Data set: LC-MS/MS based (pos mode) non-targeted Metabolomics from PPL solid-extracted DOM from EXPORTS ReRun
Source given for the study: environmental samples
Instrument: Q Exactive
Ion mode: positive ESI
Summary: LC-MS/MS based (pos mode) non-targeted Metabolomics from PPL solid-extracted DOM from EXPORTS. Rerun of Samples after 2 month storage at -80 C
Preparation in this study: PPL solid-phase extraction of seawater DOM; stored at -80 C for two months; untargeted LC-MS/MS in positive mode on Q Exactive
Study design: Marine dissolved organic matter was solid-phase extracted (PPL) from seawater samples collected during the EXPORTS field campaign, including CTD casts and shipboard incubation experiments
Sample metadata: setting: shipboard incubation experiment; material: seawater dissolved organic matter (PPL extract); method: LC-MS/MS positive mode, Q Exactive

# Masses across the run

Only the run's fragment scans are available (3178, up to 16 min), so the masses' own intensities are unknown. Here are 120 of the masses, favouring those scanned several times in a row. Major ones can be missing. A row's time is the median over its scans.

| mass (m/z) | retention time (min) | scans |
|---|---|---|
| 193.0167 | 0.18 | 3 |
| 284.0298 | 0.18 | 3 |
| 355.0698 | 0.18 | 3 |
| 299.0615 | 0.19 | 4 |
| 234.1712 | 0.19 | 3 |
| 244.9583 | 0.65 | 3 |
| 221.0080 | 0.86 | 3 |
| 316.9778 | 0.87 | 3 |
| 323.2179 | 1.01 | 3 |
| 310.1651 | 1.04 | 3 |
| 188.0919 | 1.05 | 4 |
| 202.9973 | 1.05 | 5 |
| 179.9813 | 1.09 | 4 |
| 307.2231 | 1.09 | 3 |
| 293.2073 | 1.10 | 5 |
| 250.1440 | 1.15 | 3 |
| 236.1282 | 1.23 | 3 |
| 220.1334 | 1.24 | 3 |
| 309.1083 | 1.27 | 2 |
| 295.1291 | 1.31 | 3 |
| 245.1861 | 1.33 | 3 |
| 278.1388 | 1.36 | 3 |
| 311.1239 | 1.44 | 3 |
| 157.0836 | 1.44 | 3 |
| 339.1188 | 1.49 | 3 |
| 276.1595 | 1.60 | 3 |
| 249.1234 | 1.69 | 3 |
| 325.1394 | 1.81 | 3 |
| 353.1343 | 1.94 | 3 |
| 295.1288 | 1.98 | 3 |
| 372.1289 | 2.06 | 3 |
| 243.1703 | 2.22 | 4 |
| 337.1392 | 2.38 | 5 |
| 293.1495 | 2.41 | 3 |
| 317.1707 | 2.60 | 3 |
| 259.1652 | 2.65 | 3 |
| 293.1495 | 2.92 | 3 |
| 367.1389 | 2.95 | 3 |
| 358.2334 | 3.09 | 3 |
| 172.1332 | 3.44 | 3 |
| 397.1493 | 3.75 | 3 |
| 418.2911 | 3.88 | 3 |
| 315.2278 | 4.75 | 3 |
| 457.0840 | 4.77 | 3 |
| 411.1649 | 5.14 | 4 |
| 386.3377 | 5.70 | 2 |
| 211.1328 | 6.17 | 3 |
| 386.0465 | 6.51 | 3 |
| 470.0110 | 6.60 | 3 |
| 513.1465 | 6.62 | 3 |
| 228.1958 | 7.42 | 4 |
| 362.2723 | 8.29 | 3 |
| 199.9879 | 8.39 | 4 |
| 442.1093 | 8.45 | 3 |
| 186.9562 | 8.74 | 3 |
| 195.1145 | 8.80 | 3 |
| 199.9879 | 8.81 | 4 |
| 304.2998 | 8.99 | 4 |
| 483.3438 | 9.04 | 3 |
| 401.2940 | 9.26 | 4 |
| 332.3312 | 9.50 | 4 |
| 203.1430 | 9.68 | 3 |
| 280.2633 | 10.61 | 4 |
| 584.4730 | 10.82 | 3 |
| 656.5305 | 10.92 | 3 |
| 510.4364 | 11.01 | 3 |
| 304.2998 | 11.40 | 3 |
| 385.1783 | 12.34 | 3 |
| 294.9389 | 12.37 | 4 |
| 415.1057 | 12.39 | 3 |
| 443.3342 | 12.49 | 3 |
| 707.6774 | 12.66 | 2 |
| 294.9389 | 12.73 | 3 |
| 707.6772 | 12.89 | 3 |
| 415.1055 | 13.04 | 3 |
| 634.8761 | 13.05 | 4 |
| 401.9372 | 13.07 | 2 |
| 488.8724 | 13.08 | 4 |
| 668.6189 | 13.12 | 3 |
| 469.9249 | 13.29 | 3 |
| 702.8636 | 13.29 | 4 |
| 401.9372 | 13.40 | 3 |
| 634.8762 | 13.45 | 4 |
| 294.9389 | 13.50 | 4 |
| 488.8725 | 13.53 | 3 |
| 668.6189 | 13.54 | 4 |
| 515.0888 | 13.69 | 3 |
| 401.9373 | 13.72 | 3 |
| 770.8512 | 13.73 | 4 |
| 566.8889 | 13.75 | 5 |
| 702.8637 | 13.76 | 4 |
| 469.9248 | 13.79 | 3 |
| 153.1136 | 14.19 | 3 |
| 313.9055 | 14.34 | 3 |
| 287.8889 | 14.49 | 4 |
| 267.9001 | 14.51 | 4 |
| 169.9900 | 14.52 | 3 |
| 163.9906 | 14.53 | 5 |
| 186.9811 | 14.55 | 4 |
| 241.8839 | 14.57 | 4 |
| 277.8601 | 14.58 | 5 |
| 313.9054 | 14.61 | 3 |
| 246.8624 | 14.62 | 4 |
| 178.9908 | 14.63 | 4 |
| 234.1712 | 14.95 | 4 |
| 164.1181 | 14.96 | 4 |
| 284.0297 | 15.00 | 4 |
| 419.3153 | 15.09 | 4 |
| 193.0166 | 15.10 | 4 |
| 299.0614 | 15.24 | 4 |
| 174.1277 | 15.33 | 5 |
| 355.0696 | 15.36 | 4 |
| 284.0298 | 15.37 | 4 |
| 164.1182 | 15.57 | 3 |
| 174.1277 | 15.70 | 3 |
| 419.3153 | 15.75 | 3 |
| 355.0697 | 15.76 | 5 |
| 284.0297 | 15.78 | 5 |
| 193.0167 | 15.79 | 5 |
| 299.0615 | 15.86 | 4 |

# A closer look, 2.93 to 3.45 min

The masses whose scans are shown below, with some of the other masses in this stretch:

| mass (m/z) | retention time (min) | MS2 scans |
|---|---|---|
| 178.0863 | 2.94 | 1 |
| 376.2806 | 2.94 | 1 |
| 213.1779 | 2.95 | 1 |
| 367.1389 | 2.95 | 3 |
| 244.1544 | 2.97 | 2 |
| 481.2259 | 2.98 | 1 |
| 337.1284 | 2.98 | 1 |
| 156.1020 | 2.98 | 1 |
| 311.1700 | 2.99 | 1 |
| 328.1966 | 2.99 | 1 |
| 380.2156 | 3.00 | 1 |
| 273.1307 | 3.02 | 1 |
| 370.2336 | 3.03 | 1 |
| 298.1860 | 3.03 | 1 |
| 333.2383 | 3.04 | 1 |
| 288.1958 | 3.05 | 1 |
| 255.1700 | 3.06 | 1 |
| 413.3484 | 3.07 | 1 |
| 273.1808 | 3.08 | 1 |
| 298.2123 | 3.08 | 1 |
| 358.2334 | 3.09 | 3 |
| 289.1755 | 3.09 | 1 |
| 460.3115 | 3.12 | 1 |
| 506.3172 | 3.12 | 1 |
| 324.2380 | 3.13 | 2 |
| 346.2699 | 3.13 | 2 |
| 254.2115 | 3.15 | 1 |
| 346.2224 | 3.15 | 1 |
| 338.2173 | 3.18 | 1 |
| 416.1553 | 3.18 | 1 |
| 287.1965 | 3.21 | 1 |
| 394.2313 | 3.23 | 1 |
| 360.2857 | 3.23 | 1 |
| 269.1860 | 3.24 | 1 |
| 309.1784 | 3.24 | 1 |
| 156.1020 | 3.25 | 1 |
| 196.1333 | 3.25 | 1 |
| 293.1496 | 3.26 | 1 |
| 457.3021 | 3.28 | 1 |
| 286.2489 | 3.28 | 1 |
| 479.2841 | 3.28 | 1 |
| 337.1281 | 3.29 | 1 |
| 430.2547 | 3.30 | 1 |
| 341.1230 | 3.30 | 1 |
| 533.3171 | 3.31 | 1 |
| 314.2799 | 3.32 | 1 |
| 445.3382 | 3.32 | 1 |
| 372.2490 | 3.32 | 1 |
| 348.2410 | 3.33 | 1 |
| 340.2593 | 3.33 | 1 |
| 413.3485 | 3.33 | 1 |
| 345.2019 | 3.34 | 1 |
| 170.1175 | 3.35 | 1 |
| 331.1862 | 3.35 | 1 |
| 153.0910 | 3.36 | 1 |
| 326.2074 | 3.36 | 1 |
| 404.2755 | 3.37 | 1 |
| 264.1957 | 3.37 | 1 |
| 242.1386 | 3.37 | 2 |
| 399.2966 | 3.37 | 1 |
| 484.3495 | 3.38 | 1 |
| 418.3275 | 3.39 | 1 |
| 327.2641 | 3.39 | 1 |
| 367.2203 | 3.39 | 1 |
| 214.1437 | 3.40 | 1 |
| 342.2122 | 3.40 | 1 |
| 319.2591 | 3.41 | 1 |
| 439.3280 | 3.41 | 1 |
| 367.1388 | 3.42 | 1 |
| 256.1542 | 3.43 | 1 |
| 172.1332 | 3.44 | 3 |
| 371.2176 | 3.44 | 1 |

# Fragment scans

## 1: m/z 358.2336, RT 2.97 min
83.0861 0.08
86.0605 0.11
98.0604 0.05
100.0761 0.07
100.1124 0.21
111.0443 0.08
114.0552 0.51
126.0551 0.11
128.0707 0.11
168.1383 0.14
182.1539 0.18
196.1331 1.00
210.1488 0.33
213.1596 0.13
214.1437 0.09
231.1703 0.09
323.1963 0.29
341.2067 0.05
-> Likely formula C17H31N3O5 ([M+H]+, ion C17H32N3O5+). (p = 0.95).
Peak formulas, by exact mass: 83.0861: C6H11+ | 86.0605: C4H8NO+ | 98.0604: C5H8NO+ | 100.0761: C5H10NO+ | 100.1124: C6H14N+ | 111.0443: C6H7O2+ | 114.0552: C5H8NO2+ | 126.0551: C6H8NO2+ | 128.0707: C6H10NO2+ | 168.1383: C10H18NO+ | 182.1539: C11H20NO+ | 196.1331: C11H18NO2+ | 210.1488: C12H20NO2+ | 213.1596: C11H21N2O2+ | 214.1437: C11H20NO3+ | 231.1703: C11H23N2O3+

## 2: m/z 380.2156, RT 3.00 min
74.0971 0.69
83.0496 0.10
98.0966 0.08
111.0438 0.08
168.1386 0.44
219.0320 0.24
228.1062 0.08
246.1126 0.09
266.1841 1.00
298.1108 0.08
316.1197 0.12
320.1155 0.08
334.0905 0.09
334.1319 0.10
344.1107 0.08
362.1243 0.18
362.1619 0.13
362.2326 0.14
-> Small ions: 168.1386 C10H18NO+, 98.0966 C6H12N+, 83.0496 C5H7O+, 74.0971 C4H12N+. No confident formula. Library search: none.

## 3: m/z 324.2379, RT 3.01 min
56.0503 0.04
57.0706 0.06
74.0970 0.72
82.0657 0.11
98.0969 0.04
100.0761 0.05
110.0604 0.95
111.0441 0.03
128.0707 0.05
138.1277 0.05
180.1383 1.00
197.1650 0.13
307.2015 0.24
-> Best ion formula, uncertain: C15H34NO6+. (p = 0.53).
Peak formulas, by exact mass: 57.0706: C4H9+ | 74.0970: C4H12N+ | 82.0657: C5H8N+ | 98.0969: C6H12N+ | 100.0761: C5H10NO+ | 110.0604: C6H8NO+ | 128.0707: C6H10NO2+ | 138.1277: C9H16N+

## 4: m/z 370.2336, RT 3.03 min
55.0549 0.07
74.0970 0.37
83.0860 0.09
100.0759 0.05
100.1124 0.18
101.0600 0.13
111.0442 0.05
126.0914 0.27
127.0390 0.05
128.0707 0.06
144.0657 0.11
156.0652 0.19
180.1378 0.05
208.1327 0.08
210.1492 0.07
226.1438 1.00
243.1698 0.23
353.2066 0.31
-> Composition C18H32N3O5+; not identified further. (p = 0.91).
Peak formulas, by exact mass: 55.0549: C4H7+ | 74.0970: C4H12N+ | 83.0860: C6H11+ | 100.0759: C5H10NO+ | 100.1124: C6H14N+ | 101.0600: C5H9O2+ | 111.0442: C6H7O2+ | 126.0914: C7H12NO+ | 127.0390: C6H7O3+ | 128.0707: C6H10NO2+ | 144.0657: C6H10NO3+ | 156.0652: C7H10NO3+ | 180.1378: C11H18NO+ | 210.1492: C12H20NO2+ | 226.1438: C12H20NO3+

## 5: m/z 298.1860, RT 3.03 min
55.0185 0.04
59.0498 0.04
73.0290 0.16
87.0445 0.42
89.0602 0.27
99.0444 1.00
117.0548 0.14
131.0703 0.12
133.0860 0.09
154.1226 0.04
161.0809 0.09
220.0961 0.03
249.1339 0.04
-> Likely formula C12H24O7 ([M+NH4]+, ion C12H28NO7+). (p = 0.97).
Peak formulas, by exact mass: 55.0185: C3H3O+ | 73.0290: C3H5O2+ | 87.0445: C4H7O2+ | 89.0602: C4H9O2+ | 99.0444: C5H7O2+ | 117.0548: C5H9O3+ | 131.0703: C6H11O3+ | 133.0860: C6H13O3+ | 154.1226: C9H16NO+ | 161.0809: C7H13O4+

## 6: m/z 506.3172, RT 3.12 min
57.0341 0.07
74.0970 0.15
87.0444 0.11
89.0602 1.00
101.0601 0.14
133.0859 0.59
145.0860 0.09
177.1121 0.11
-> Likely formula C21H44O12 ([M+NH4]+, ion C21H48NO12+). (p = 0.97).
Peak formulas, by exact mass: 57.0341: C3H5O+ | 87.0444: C4H7O2+ | 89.0602: C4H9O2+ | 101.0601: C5H9O2+ | 133.0859: C6H13O3+ | 145.0860: C7H13O3+ | 177.1121: C8H17O4+
Structure candidates for C21H44O12 [M+NH4]+, most likely first: OCCOCCOCCOCCOCCOCC(O)COCCOCCOCCOCCO (in silico) (6%) | OCCOCCOCCOCCOCCOCCOCC(O)COCCOCCOCCO (in silico) (6%) | other (88%)

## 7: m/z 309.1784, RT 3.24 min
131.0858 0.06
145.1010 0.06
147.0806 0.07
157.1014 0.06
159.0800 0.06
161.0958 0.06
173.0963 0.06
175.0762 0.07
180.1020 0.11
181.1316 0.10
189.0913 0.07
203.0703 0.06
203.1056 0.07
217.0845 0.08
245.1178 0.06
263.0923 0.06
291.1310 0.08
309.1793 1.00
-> Likely formula C14H26N2O4 ([M+Na]+, ion C14H26N2NaO4+). (p = 0.91). Class: Fatty Acyls. Another ion of the same compound would help confirm this.
Peak formulas, by exact mass: 131.0858: C10H11+ | 145.1010: C11H13+ | 147.0806: C10H11O+ | 157.1014: C12H13+ | 159.0800: C11H11O+ | 161.0958: C11H13O+ | 173.0963: C12H13O+ | 175.0762: C11H11O2+ | 180.1020: C10H14NO2+ | 181.1316: C8H18N2NaO+ | 189.0913: C12H13O2+ | 203.1056: C11H16NaO2+ | 309.1793: C14H26N2NaO4+ (precursor)

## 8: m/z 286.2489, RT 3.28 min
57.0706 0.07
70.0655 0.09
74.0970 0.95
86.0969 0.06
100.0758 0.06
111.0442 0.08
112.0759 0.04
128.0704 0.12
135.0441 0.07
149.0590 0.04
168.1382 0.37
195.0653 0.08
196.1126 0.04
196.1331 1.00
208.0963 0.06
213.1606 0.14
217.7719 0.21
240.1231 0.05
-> Best ion formula, uncertain: C15H32N3O2+. Another ion of the same compound would help confirm this. (p = 0.72).
Peak formulas, by exact mass: 57.0706: C4H9+ | 70.0655: C4H8N+ | 74.0970: C4H12N+ | 86.0969: C5H12N+ | 100.0758: C5H10NO+ | 111.0442: C6H7O2+ | 112.0759: C6H10NO+ | 128.0704: C6H10NO2+ | 135.0441: C8H7O2+ | 168.1382: C10H18NO+ | 213.1606: C11H21N2O2+ (loss of C4H11N)

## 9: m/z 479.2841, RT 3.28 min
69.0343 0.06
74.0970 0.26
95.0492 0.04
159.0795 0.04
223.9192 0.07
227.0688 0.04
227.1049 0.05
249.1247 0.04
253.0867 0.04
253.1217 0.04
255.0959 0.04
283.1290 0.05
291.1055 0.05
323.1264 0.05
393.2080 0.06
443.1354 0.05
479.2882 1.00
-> Small ions: 95.0492 C6H7O+, 74.0970 C4H12N+. No confident formula. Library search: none.

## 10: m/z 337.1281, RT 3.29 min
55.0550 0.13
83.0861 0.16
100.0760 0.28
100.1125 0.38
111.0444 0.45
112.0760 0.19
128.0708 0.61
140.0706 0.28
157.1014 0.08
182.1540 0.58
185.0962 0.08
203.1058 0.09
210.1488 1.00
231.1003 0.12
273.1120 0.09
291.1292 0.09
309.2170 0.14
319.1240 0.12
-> Best ion formula, uncertain: C17H21O7+. Some main peaks are unassigned, so the spectrum may be mixed.

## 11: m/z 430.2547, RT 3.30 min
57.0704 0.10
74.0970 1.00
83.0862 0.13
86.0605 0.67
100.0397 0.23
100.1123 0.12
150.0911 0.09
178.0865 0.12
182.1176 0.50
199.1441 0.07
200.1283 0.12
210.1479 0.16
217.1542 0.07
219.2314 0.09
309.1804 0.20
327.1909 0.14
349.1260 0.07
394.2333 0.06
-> Likely formula C20H35N3O7 ([M+H]+, ion C20H36N3O7+). This scan alone may not settle the call. (p = 0.92).
Peak formulas, by exact mass: 57.0704: C4H9+ | 74.0970: C4H12N+ | 83.0862: C6H11+ | 86.0605: C4H8NO+ | 100.0397: C4H6NO2+ | 100.1123: C6H14N+ | 150.0911: C9H12NO+ | 178.0865: C10H12NO2+ | 182.1176: C10H16NO2+ | 199.1441: C10H19N2O2+ | 200.1283: C10H18NO3+
Structure candidates for C20H35N3O7 [M+H]+, most likely first: O=C(O)CCCNC(=O)CCCCC(=O)NCCCCCCNC(=O)CCC(=O)O (in silico) (15%) | other (85%)

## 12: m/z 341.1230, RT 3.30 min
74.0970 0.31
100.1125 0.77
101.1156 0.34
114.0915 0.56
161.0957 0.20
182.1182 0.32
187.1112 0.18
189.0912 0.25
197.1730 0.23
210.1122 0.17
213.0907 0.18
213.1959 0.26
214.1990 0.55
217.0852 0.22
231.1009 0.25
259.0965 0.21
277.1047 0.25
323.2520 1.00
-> Composition C16H21O8+; not identified further. This scan alone may not settle the call.

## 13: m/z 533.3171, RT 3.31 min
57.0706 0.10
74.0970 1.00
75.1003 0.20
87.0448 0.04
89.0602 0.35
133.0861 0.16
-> Composition C23H49O13+; not identified further. This scan alone may not settle the call. Some main peaks are unassigned, so the spectrum may be mixed.

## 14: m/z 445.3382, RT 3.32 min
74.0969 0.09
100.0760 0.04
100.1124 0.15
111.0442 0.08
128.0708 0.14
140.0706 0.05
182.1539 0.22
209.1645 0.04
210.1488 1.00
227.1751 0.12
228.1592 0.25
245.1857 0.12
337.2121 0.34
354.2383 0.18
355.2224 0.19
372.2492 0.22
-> Small ions: 128.0708 C6H10NO2+, 111.0442 C6H7O2+, 100.1124 C6H14N+, 74.0969 C4H12N+. No confident formula. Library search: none.

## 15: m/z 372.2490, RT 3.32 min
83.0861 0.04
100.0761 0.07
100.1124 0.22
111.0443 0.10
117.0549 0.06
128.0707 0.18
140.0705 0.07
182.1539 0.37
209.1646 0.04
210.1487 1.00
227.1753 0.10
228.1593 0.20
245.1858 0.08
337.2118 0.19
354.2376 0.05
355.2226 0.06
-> Likely formula C18H33N3O5 ([M+H]+, ion C18H34N3O5+). (p = 0.76).
Peak formulas, by exact mass: 83.0861: C6H11+ | 100.0761: C5H10NO+ | 100.1124: C6H14N+ | 111.0443: C6H7O2+ | 117.0549: C5H9O3+ | 128.0707: C6H10NO2+ | 140.0705: C7H10NO2+ | 182.1539: C11H20NO+ | 209.1646: C12H21N2O+ | 210.1487: C12H20NO2+ | 227.1753: C12H23N2O2+ | 228.1593: C12H22NO3+ | 245.1858: C12H25N2O3+ | 355.2226: C18H31N2O5+ (loss of NH3)

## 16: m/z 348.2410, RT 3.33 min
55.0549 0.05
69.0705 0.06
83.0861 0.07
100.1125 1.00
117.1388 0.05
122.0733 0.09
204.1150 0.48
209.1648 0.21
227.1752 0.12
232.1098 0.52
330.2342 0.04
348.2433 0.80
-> Best ion formula, uncertain: C17H35ClN3O2+. (p = 0.58).
Peak formulas, by exact mass: 55.0549: C4H7+ | 69.0705: C5H9+ | 83.0861: C6H11+ | 100.1125: C6H14N+ | 117.1388: C6H17N2+ | 122.0733: C5H13ClN+ | 204.1150: C10H19ClNO+ | 227.1752: C12H23N2O2+ | 232.1098: C11H19ClNO2+ | 348.2433: C17H35ClN3O2+ (precursor)
Structure candidates for C17H34ClN3O2 [M+H]+, most likely first: NCCCCCCNC(=O)CCCCC(=O)NCCCCCCl (in silico) (17%) | other (83%)

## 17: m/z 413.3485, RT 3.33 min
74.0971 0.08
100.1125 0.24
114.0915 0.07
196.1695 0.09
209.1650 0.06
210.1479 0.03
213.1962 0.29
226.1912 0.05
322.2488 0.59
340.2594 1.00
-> Best ion formula, uncertain: C22H45N4O3+. (p = 0.53).
Peak formulas, by exact mass: 74.0971: C4H12N+ | 100.1125: C6H14N+ | 114.0915: C6H12NO+ | 196.1695: C12H22NO+ | 209.1650: C12H21N2O+ | 213.1962: C12H25N2O+ | 226.1912: C12H24N3O+ | 340.2594: C18H34N3O3+ (loss of C4H11N)

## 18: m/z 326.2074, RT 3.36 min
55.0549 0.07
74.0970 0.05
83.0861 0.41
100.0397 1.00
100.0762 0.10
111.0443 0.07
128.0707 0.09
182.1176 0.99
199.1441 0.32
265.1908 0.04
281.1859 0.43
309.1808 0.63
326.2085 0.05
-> Composition C16H28N3O4+; not identified further. (p = 0.98). Class: Carboxylic acids and derivatives.
Peak formulas, by exact mass: 55.0549: C4H7+ | 74.0970: C4H12N+ | 83.0861: C6H11+ | 100.0397: C4H6NO2+ | 100.0762: C5H10NO+ | 111.0443: C6H7O2+ | 128.0707: C6H10NO2+ | 182.1176: C10H16NO2+ | 199.1441: C10H19N2O2+ | 265.1908: C15H25N2O2+ (loss of CH3NO2) | 281.1859: C15H25N2O3+ (loss of CH3NO) | 309.1808: C16H25N2O4+ (loss of NH3) | 326.2085: C16H28N3O4+ (precursor)

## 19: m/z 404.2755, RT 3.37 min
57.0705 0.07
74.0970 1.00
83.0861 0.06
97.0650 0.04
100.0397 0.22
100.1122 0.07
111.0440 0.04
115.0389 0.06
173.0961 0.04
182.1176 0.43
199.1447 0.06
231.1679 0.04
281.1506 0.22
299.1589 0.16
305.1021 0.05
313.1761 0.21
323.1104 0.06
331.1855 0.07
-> Small ions: 115.0389 C5H7O3+, 100.1122 C6H14N+, 100.0397 C4H6NO2+, 83.0861 C6H11+, 74.0970 C4H12N+, 57.0705 C4H9+. Tentative formulas, best first: C19H38N3O6+, score 0.19. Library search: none.

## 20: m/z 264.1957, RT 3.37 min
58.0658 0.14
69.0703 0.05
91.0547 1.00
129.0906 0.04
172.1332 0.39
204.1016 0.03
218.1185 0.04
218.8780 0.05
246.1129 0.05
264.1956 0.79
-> Likely formula C16H26NO2 ([M]+, ion C16H26NO2+). (p = 0.90).
Peak formulas, by exact mass: 58.0658: C3H8N+ | 69.0703: C5H9+ | 91.0547: C7H7+ | 129.0906: C7H13O2+ | 172.1332: C9H18NO2+ (loss of C7H8) | 264.1956: C16H26NO2+ (precursor)
Structure candidates, most likely first: COC(=O)CCCCC[N+](C)(C)Cc1ccccc1 as [M]+ (in silico) (21%) | methyl 6-[benzyl(ethyl)amino]hexanoate, CCN(CCCCCC(=O)OC)Cc1ccccc1 as [M+H]+ (9%) | other (70%)

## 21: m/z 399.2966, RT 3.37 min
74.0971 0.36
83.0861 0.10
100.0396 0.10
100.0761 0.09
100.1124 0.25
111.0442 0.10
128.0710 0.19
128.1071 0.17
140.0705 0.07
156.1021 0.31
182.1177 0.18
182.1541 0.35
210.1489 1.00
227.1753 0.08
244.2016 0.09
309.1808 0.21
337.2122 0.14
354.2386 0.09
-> Likely formula C20H38N4O4 ([M+H]+, ion C20H39N4O4+). (p = 0.87).
Peak formulas, by exact mass: 74.0971: C4H12N+ | 83.0861: C6H11+ | 100.0396: C4H6NO2+ | 100.0761: C5H10NO+ | 100.1124: C6H14N+ | 111.0442: C6H7O2+ | 128.0710: C6H10NO2+ | 128.1071: C7H14NO+ | 140.0705: C7H10NO2+ | 156.1021: C8H14NO2+ | 182.1177: C10H16NO2+ | 182.1541: C11H20NO+ | 210.1489: C12H20NO2+ | 227.1753: C12H23N2O2+ | 244.2016: C12H26N3O2+ | 354.2386: C18H32N3O4+ (loss of C2H7N)

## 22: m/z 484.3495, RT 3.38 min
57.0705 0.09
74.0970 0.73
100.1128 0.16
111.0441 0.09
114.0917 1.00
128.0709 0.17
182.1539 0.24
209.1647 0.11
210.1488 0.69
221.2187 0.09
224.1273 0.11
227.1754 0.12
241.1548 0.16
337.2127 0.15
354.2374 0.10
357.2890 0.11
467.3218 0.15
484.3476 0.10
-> Likely formula C24H45N5O5 ([M+H]+, ion C24H46N5O5+). This scan alone may not settle the call. (p = 0.91).
Peak formulas, by exact mass: 57.0705: C4H9+ | 74.0970: C4H12N+ | 100.1128: C6H14N+ | 111.0441: C6H7O2+ | 114.0917: C6H12NO+ | 128.0709: C6H10NO2+ | 182.1539: C11H20NO+ | 209.1647: C12H21N2O+ | 210.1488: C12H20NO2+ | 224.1273: C10H16N4O2+• | 227.1754: C12H23N2O2+ | 241.1548: C12H21N2O3+ | 337.2127: C18H29N2O4+ | 484.3476: C24H46N5O5+ (precursor)

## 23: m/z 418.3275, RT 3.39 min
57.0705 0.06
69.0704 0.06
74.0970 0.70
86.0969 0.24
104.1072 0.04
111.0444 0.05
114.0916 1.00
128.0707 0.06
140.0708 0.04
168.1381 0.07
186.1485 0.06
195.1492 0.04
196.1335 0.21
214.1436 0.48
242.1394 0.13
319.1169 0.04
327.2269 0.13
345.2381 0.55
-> Small ions: 128.0707 C6H10NO2+, 114.0916 C6H12NO+, 86.0969 C5H12N+, 74.0970 C4H12N+, 69.0704 C5H9+. No confident formula. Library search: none.

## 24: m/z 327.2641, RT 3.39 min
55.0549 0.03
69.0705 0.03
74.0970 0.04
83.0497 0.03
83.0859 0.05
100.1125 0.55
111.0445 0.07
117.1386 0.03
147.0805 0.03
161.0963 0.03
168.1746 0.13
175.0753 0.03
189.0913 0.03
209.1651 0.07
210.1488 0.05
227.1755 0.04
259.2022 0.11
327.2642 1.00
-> Likely formula C18H34N2O3 ([M+H]+, ion C18H35N2O3+). (p = 0.96).
Peak formulas, by exact mass: 55.0549: C4H7+ | 69.0705: C5H9+ | 74.0970: C4H12N+ | 83.0497: C5H7O+ | 83.0859: C6H11+ | 100.1125: C6H14N+ | 111.0445: C6H7O2+ | 117.1386: C6H17N2+ | 147.0805: C10H11O+ | 161.0963: C11H13O+ | 168.1746: C11H22N+ | 175.0753: C11H11O2+ | 209.1651: C12H21N2O+ | 210.1488: C12H20NO2+ | 227.1755: C12H23N2O2+ | 259.2022: C13H27N2O3+ (loss of C5H8) | 327.2642: C18H35N2O3+ (precursor)

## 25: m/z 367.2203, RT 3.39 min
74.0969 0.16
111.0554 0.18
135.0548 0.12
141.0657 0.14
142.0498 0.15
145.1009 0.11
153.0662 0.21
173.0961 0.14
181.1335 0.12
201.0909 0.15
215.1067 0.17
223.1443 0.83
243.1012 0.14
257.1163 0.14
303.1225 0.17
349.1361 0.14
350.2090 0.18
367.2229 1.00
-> Likely formula C17H32N2O5 ([M+Na]+, ion C17H32N2NaO5+). Another ion of the same compound would help confirm this. (p = 0.91).
Peak formulas, by exact mass: 74.0969: C4H12N+ | 111.0554: C5H7N2O+ | 135.0548: C7H7N2O+ | 141.0657: C6H9N2O2+ | 142.0498: C6H8NO3+ | 145.1009: C11H13+ | 153.0662: C7H9N2O2+ | 173.0961: C12H13O+ | 181.1335: C10H17N2O+ | 201.0909: C13H13O2+ | 215.1067: C14H15O2+ | 223.1443: C12H19N2O2+ | 367.2229: C17H32N2NaO5+ (precursor)

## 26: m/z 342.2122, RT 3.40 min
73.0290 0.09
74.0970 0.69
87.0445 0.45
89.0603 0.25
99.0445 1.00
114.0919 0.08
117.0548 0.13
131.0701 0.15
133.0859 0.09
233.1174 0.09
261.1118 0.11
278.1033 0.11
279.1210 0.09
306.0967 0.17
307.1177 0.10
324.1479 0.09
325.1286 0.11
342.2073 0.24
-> Composition C14H32NO8+; not identified further. (p = 0.97).
Peak formulas, by exact mass: 73.0290: C3H5O2+ | 87.0445: C4H7O2+ | 89.0603: C4H9O2+ | 99.0445: C5H7O2+ | 117.0548: C5H9O3+ | 131.0701: C6H11O3+ | 133.0859: C6H13O3+

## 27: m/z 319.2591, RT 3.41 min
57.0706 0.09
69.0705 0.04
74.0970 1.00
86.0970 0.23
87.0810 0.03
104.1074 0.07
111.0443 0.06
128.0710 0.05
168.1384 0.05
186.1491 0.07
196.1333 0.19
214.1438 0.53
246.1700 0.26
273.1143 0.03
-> Best ion formula, uncertain: C16H35N2O4+. (p = 0.67).
Peak formulas, by exact mass: 57.0706: C4H9+ | 74.0970: C4H12N+ | 86.0970: C5H12N+ | 104.1074: C5H14NO+ | 111.0443: C6H7O2+ | 128.0710: C6H10NO2+ | 168.1384: C10H18NO+ | 186.1491: C10H20NO2+ | 246.1700: C12H24NO4+ (loss of C4H11N)

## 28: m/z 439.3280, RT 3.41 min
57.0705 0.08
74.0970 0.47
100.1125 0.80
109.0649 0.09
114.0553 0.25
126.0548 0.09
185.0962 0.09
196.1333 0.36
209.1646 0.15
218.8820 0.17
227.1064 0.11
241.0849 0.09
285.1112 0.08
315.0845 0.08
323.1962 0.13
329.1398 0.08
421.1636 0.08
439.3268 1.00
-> Likely formula C23H42N4O4 ([M+H]+, ion C23H43N4O4+). This scan alone may not settle the call. (p = 0.81).
Peak formulas, by exact mass: 57.0705: C4H9+ | 74.0970: C4H12N+ | 100.1125: C6H14N+ | 109.0649: C7H9O+ | 114.0553: C5H8NO2+ | 126.0548: C6H8NO2+ | 185.0962: C13H13O+ | 196.1333: C11H18NO2+ | 209.1646: C12H21N2O+ | 227.1064: C15H15O2+ | 439.3268: C23H43N4O4+ (precursor)
Structure candidates for C23H42N4O4 [M+H]+, most likely first: O=C1CCCCC(=O)NCCCCCCNC(=O)CCCC(=O)NCCCCCCN1 (in silico) (14%) | other (86%)

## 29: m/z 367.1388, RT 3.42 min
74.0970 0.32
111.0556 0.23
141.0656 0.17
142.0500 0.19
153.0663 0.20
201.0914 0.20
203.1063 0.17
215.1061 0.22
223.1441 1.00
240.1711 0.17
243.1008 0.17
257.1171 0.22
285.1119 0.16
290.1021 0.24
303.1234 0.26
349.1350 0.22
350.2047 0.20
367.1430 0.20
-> Likely formula C18H22O8 ([M+H]+, ion C18H23O8+).

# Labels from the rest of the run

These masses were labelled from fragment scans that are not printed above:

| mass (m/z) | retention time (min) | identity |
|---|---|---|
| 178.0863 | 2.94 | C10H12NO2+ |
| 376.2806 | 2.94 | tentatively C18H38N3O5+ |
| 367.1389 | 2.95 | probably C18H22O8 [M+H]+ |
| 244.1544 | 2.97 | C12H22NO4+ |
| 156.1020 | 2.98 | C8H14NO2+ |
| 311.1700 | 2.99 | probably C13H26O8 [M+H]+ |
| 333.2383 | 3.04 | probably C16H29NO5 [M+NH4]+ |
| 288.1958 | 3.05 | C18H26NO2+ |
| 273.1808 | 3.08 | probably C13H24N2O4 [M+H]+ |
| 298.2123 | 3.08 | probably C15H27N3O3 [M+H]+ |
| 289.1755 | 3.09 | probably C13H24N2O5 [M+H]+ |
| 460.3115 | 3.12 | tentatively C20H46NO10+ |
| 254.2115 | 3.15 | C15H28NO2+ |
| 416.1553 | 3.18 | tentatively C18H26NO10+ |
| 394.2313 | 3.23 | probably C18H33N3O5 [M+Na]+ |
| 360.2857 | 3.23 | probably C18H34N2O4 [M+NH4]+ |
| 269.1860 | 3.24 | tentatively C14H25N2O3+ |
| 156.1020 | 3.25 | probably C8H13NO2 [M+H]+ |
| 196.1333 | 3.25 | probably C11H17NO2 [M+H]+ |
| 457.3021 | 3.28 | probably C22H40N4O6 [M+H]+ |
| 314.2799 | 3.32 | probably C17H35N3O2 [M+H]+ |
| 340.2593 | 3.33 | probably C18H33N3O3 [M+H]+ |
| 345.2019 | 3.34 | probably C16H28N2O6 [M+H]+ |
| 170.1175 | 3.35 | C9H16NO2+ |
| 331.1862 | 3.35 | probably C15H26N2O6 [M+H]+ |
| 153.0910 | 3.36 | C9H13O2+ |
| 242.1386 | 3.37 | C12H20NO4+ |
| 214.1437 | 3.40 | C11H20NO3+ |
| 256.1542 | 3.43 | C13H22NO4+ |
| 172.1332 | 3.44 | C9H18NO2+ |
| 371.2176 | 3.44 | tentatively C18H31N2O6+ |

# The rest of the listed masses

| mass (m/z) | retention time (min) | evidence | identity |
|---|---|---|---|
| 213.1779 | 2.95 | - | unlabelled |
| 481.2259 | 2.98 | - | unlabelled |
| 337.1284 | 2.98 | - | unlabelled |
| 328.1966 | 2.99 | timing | probably [M+NH4]+ of the molecule that gives 311.1700 (C13H26O8) |
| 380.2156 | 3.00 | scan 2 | unlabelled |
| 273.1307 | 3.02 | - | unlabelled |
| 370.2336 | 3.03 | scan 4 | C18H32N3O5+ |
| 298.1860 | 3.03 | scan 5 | probably C12H24O7 [M+NH4]+ |
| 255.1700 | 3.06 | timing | probably [M+H-H2O]+ of the molecule that gives 273.1808 (C13H24N2O4) |
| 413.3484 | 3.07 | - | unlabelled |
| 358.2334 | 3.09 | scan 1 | probably C17H31N3O5 [M+H]+ |
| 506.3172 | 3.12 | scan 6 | probably C21H44O12 [M+NH4]+ |
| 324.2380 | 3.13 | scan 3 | tentatively C15H34NO6+ |
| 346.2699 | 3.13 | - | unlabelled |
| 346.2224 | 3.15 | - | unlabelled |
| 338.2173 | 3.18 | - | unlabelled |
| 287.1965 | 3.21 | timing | probably [M+H]+ of the molecule that gives 309.1784 (C14H26N2O4) |
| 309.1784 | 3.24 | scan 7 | probably C14H26N2O4 [M+Na]+ |
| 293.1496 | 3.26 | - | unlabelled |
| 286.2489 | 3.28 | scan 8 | tentatively C15H32N3O2+ |
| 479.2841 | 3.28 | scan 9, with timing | probably [M+Na]+ of the molecule that gives 457.3021 (C22H40N4O6) |
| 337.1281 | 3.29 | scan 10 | tentatively C17H21O7+ (the spectrum may be mixed) |
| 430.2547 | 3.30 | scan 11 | probably C20H35N3O7 [M+H]+ |
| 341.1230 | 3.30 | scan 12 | probably C16H21O8+ |
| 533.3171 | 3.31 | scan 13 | probably C23H49O13+ (the spectrum may be mixed) |
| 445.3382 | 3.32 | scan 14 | unlabelled |
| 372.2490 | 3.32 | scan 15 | probably C18H33N3O5 [M+H]+ |
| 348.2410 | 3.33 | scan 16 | tentatively C17H35ClN3O2+ |
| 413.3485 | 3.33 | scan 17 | tentatively C22H45N4O3+ |
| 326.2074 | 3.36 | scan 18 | C16H28N3O4+ |
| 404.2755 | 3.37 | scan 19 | unlabelled |
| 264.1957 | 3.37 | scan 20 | probably C16H26NO2 [M]+ |
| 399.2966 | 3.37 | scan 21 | probably C20H38N4O4 [M+H]+ |
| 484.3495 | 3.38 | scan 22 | probably C24H45N5O5 [M+H]+ |
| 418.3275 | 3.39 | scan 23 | unlabelled |
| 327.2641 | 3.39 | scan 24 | probably C18H34N2O3 [M+H]+ |
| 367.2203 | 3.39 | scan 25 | probably C17H32N2O5 [M+Na]+ |
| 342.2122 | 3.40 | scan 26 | C14H32NO8+ |
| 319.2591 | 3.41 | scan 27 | tentatively C16H35N2O4+ |
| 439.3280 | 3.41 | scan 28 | probably C23H42N4O4 [M+H]+ |
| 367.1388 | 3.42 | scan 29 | probably C18H22O8 [M+H]+ |

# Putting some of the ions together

- At 2.99 min, 2 masses probably come from one molecule, C13H26O8: 311.1700 [M+H]+ and 328.1966 [M+NH4]+.
- At 3.08 min, 2 masses probably come from one molecule, C13H24N2O4: 273.1808 [M+H]+ and 255.1700 [M+H-H2O]+.
- At 3.24 min, 2 masses probably come from one molecule, C14H26N2O4: 309.1784 [M+Na]+ and 287.1965 [M+H]+.
- At 3.28 min, 2 masses probably come from one molecule, C22H40N4O6: 457.3021 [M+H]+ and 479.2841 [M+Na]+.